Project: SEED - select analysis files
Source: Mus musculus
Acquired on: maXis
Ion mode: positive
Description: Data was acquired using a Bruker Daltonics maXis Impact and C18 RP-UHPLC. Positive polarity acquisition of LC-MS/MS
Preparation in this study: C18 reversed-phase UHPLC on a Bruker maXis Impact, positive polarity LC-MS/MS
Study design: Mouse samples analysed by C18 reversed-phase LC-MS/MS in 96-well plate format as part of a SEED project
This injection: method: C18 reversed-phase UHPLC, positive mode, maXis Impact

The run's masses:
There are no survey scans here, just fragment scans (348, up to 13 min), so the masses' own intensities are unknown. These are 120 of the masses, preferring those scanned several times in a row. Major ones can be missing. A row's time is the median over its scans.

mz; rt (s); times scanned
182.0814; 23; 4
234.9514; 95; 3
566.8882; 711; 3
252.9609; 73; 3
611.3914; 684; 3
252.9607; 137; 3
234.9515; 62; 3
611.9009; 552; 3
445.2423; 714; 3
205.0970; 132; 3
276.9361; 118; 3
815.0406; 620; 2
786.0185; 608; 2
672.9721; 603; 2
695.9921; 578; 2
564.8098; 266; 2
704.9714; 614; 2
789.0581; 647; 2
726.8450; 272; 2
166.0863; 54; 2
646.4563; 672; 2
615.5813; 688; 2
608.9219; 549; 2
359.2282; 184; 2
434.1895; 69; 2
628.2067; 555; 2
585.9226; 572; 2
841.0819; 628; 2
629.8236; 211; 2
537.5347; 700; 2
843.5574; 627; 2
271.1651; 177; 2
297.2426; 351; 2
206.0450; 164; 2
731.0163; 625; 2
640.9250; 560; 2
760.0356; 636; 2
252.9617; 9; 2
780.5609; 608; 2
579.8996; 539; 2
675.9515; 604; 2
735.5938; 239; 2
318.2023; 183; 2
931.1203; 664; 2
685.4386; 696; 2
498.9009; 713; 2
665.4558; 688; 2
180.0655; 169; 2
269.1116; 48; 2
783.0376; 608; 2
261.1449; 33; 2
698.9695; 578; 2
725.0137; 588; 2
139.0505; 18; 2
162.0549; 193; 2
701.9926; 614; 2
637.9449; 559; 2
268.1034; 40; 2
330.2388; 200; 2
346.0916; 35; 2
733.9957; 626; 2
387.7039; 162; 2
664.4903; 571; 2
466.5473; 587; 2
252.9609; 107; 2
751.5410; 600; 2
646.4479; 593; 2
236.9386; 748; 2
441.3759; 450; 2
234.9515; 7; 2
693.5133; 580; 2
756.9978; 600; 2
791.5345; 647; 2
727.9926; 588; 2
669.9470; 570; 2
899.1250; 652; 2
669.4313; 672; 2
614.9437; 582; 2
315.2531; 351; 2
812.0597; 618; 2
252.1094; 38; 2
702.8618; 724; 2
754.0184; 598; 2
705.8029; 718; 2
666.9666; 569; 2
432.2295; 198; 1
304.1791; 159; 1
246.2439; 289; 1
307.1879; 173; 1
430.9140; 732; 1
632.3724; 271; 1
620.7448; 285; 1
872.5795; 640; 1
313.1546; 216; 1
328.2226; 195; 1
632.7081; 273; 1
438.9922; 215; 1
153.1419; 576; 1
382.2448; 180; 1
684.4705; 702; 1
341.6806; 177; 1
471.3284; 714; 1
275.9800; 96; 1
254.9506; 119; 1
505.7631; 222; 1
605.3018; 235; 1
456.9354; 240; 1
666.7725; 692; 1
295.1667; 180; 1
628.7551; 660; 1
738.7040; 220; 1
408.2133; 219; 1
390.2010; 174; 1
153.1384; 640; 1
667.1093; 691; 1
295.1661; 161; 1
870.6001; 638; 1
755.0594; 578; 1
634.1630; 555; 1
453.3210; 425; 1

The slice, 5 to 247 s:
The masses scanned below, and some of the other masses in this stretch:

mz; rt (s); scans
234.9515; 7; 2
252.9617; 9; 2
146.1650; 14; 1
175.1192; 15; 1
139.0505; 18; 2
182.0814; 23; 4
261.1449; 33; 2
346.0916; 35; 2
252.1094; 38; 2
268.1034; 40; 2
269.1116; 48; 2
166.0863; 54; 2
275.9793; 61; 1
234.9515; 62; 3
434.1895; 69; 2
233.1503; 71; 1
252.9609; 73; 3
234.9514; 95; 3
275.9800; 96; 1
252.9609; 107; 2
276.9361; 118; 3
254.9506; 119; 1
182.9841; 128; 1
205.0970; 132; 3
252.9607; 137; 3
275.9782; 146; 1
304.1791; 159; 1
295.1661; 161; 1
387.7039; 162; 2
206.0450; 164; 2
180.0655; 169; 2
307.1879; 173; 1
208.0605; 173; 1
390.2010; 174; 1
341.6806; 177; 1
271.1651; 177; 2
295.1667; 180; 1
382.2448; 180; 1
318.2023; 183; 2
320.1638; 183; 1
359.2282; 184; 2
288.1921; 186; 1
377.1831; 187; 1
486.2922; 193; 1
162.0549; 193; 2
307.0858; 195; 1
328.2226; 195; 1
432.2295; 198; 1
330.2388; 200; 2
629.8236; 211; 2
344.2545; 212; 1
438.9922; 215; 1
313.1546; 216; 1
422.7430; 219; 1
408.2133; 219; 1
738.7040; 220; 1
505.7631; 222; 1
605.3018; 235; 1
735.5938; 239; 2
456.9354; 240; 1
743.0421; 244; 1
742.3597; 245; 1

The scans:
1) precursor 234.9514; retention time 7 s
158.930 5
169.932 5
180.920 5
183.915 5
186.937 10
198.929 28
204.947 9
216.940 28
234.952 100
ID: Likely inorganic or metal-containing ion.

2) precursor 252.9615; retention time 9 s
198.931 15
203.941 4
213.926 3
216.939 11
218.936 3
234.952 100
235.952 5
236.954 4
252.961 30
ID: Likely inorganic or metal-containing ion.

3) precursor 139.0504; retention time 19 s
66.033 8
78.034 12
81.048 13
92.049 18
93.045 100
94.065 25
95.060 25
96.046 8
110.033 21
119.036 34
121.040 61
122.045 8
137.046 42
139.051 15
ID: Likely Urocanic acid, O=C(O)C=Cc1cnc[nH]1 (C6H6N2O2, [M+H]+).
Possible structures for C6H6N2O2 [M+H]+ (probability): Urocanic acid, O=C(O)C=Cc1cnc[nH]1: 0.81; 2-(1H-pyrimidin-6-ylidene)acetic acid, O=C(O)C=C1C=CN=CN1: 0.06; not listed: 0.13

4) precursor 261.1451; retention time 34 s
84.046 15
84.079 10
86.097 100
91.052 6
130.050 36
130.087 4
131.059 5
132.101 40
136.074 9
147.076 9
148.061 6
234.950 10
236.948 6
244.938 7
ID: C11H21N2O5+; most likely C11H20N2O5 as [M+H]+. No structure assigned. This scan alone may not settle the call.
Possible structures for C11H20N2O5 [M+H]+ (probability): Leu-Glu, CC(C)CC(N)C(=O)NC(CCC(=O)O)C(=O)O: 0.09; Isoleucylglutamate, CCC(C)C(N)C(=O)NC(CCC(=O)O)C(=O)O: 0.04; not listed: 0.87

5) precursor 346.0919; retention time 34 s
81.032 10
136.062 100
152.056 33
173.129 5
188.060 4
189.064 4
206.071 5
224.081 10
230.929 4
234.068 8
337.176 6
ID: Tentatively COP(=O)(O)OC1CC(n2cnc3c(N)ncnc32)OC1CO or a related isomer (C11H16N5O6P, [M+H]+).
Possible structures for C11H16N5O6P [M+H]+ (probability): COP(=O)(O)OC1CC(n2cnc3c(N)ncnc32)OC1CO: 0.41; COP(=O)(O)OCC1OC(n2cnc3c(N)ncnc32)CC1O: 0.06; not listed: 0.53

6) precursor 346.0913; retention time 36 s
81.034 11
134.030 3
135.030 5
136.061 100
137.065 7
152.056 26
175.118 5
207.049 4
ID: Tentatively COP(=O)(O)OC1CC(n2cnc3c(N)ncnc32)OC1CO or a related isomer (C11H16N5O6P, [M+H]+).
Possible structures for C11H16N5O6P [M+H]+ (probability): COP(=O)(O)OC1CC(n2cnc3c(N)ncnc32)OC1CO: 0.41; COP(=O)(O)OCC1OC(n2cnc3c(N)ncnc32)CC1O: 0.06; not listed: 0.53

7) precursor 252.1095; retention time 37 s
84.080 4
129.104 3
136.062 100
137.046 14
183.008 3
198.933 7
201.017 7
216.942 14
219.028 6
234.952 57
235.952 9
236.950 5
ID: Tentatively Deoxyadenosine, Nc1ncnc2c1ncn2C1CC(O)C(CO)O1 (C10H13N5O3, [M+H]+).
Possible structures for C10H13N5O3 [M+H]+ (probability): Deoxyadenosine, Nc1ncnc2c1ncn2C1CC(O)C(CO)O1: 0.62; cordycepin, Nc1ncnc2c1ncn2C1OC(CO)CC1O: 0.05; 5'-deoxyadenosine, CC1OC(n2cnc3c(N)ncnc32)C(O)C1O: 0.04; not listed: 0.29

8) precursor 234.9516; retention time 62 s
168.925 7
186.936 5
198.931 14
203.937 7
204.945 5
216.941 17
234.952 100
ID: Likely inorganic or metal-containing ion.

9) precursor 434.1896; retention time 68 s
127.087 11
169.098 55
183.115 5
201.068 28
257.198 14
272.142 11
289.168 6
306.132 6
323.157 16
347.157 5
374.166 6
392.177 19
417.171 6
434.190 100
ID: C17H32N5O4S2+; most likely C17H31N5O4S2 as [M+H]+. No structure assigned. This scan alone may not settle the call.

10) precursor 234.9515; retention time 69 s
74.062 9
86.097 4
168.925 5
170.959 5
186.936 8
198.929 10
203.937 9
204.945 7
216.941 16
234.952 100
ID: Likely inorganic or metal-containing ion.

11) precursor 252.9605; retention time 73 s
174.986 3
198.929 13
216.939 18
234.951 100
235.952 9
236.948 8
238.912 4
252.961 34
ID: Likely inorganic or metal-containing ion.

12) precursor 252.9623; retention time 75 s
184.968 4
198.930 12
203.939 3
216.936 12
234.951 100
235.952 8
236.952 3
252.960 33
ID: Likely inorganic or metal-containing ion.

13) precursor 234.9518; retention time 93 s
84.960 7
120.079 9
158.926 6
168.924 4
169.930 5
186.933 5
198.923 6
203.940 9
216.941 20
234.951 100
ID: Likely inorganic or metal-containing ion. This scan alone may not settle the call.

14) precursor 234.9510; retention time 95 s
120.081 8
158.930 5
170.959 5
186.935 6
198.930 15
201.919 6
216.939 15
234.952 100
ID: Likely inorganic or metal-containing ion.

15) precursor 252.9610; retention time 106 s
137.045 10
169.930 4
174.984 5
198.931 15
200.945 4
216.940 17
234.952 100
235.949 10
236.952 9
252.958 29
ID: Likely inorganic or metal-containing ion.

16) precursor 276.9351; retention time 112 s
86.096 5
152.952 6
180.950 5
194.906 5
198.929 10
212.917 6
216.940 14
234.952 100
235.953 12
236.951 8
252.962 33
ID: Likely inorganic or metal-containing ion.

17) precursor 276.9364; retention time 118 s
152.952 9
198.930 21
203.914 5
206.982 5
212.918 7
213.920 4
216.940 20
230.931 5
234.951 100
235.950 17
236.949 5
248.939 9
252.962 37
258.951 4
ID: Likely inorganic or metal-containing ion.

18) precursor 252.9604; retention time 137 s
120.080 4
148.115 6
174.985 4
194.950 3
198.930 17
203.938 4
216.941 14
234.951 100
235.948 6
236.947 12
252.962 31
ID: Likely inorganic or metal-containing ion.

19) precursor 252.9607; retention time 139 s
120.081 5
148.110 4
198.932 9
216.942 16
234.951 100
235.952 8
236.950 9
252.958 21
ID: Likely inorganic or metal-containing ion.

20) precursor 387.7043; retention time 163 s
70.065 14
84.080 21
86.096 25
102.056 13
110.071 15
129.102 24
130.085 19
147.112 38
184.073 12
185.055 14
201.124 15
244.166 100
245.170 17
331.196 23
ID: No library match. Formula: undetermined. Small ions: 147.112 C6H15N2O2+, 110.071 C5H8N3+, 86.096 C5H12N+, 84.080 C5H10N+, 70.065 C4H8N+. Often a marker: 84.080 (lysine or pipecolate immonium); isomers are possible.

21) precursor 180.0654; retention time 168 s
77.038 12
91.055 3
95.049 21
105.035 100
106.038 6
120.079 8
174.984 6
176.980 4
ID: Fragment formulas: 95.049 C6H7O+, 77.038 C6H5+. The ion is C9H10NO3+.

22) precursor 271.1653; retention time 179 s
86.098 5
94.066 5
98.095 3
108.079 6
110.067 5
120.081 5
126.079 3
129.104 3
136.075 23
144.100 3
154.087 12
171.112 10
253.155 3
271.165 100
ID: C13H23N2O4+; most likely C13H22N2O4 as [M+H]+. No structure assigned. This scan alone may not settle the call.

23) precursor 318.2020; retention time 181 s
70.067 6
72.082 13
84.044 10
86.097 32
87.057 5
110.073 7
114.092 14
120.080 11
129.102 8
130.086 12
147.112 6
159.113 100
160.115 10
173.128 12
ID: C14H28N3O5+; most likely C14H27N3O5 as [M+H]+. No structure assigned. This scan alone may not settle the call.
Possible structures for C14H27N3O5 [M+H]+ (probability): Ser-Val-Leu, CC(C)CC(NC(=O)C(NC(=O)C(N)CO)C(C)C)C(=O)O: 0.06; Ser-Val-Ile, CCC(C)C(NC(=O)C(NC(=O)C(N)CO)C(C)C)C(=O)O: 0.04; Ser-Leu-Val, CC(C)CC(NC(=O)C(N)CO)C(=O)NC(C(=O)O)C(C)C: 0.03; not listed: 0.87

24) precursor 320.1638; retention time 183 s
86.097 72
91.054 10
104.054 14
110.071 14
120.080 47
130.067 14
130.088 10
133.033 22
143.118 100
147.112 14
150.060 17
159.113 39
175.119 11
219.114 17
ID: C13H26N3O4S+; most likely C13H25N3O4S as [M+H]+. No structure assigned. This scan alone may not settle the call.

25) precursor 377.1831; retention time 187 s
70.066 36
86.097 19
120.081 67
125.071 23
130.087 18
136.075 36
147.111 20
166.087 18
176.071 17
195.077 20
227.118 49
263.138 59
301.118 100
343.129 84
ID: Assigned ions: 301.118 C16H17N2O4+, 263.138 C14H19N2O3+, 227.118 C14H15N2O+, 120.081 C8H10N+. Tentatively Asn-Pro-Phe, NC(=O)CC(N)C(=O)N1CCCC1C(=O)NC(Cc1ccccc1)C(=O)O or a related isomer (C18H24N4O5, [M+H]+).

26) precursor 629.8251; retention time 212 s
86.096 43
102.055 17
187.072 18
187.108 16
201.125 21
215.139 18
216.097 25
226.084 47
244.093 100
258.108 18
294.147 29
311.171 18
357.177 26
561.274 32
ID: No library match. Formula: undetermined. Small ions: 102.055 C4H8NO2+, 86.096 C5H12N+. Often a marker: 86.096 (leucine or isoleucine immonium); isomers are possible.

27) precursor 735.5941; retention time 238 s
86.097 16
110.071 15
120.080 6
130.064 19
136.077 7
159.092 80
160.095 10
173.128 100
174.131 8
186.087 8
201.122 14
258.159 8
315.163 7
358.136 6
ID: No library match. Formula: undetermined. Small ions: 159.092 C10H11N2+, 130.064 C9H8N+, 120.080 C8H10N+, 110.071 C5H8N3+, 86.097 C5H12N+. Often a marker: 159.092 (tryptophan immonium), 130.064 (indole methylene), 110.071 (histidine immonium); isomers are possible.

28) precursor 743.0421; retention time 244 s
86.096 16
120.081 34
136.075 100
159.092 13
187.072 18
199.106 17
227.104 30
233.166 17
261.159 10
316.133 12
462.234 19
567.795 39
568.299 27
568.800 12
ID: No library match. Formula: undetermined. Small ions: 159.092 C10H11N2+, 120.081 C8H10N+, 86.096 C5H12N+. Often a marker: 120.081 (phenylalanine immonium), 86.096 (leucine or isoleucine immonium); isomers are possible.

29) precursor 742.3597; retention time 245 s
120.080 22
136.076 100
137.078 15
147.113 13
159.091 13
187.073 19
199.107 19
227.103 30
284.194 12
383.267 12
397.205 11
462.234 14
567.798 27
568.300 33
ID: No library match. Formula: undetermined. Small ions: 159.091 C10H11N2+, 147.113 C6H15N2O2+.

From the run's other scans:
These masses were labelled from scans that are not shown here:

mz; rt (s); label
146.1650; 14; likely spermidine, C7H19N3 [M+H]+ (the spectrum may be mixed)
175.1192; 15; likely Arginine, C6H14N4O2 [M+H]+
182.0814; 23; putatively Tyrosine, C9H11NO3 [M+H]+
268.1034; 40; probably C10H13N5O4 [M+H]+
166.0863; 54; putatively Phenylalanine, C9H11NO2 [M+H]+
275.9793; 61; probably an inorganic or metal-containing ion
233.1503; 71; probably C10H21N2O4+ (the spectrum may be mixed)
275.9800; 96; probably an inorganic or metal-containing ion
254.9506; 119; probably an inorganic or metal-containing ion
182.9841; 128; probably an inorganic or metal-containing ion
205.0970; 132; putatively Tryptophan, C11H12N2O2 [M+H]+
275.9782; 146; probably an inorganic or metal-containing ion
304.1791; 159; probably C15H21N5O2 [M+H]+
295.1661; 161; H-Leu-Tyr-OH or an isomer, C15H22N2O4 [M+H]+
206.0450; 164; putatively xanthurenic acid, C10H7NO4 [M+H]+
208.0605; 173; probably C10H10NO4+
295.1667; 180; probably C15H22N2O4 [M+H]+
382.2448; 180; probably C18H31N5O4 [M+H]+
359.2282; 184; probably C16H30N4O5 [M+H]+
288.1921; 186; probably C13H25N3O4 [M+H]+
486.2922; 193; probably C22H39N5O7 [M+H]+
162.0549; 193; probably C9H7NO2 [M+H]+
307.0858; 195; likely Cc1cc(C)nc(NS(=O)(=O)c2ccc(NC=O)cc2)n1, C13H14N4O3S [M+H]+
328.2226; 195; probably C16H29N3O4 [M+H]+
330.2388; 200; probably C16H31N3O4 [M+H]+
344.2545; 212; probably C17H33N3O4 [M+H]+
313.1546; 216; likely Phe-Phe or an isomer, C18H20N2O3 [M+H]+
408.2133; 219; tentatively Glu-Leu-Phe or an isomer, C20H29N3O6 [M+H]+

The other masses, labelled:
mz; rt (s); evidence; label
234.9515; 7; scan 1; probably an inorganic or metal-containing ion
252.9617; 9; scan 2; probably an inorganic or metal-containing ion
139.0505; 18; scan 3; likely Urocanic acid, C6H6N2O2 [M+H]+
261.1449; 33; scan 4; probably C11H20N2O5 [M+H]+
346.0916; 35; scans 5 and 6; tentatively COP(=O)(O)OC1CC(n2cnc3c(N)ncnc32)OC1CO or an isomer, C11H16N5O6P [M+H]+
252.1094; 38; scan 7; tentatively Deoxyadenosine, C10H13N5O3 [M+H]+
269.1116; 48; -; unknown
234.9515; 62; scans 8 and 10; probably an inorganic or metal-containing ion
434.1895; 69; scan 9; probably C17H31N5O4S2 [M+H]+
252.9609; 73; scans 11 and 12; probably an inorganic or metal-containing ion
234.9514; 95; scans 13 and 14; probably an inorganic or metal-containing ion
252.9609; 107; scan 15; probably an inorganic or metal-containing ion
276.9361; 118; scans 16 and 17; probably an inorganic or metal-containing ion
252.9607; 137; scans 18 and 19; probably an inorganic or metal-containing ion
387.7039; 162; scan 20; unknown
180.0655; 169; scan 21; probably C9H10NO3+
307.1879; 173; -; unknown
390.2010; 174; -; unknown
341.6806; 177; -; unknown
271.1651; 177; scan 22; probably C13H22N2O4 [M+H]+
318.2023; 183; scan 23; probably C14H27N3O5 [M+H]+
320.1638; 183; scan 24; probably C13H25N3O4S [M+H]+
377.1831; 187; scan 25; tentatively Asn-Pro-Phe or an isomer, C18H24N4O5 [M+H]+
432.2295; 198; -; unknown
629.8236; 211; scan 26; unknown
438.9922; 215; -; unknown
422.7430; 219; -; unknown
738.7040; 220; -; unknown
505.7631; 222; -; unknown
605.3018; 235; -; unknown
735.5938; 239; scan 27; unknown
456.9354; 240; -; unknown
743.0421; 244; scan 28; unknown
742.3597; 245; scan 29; unknown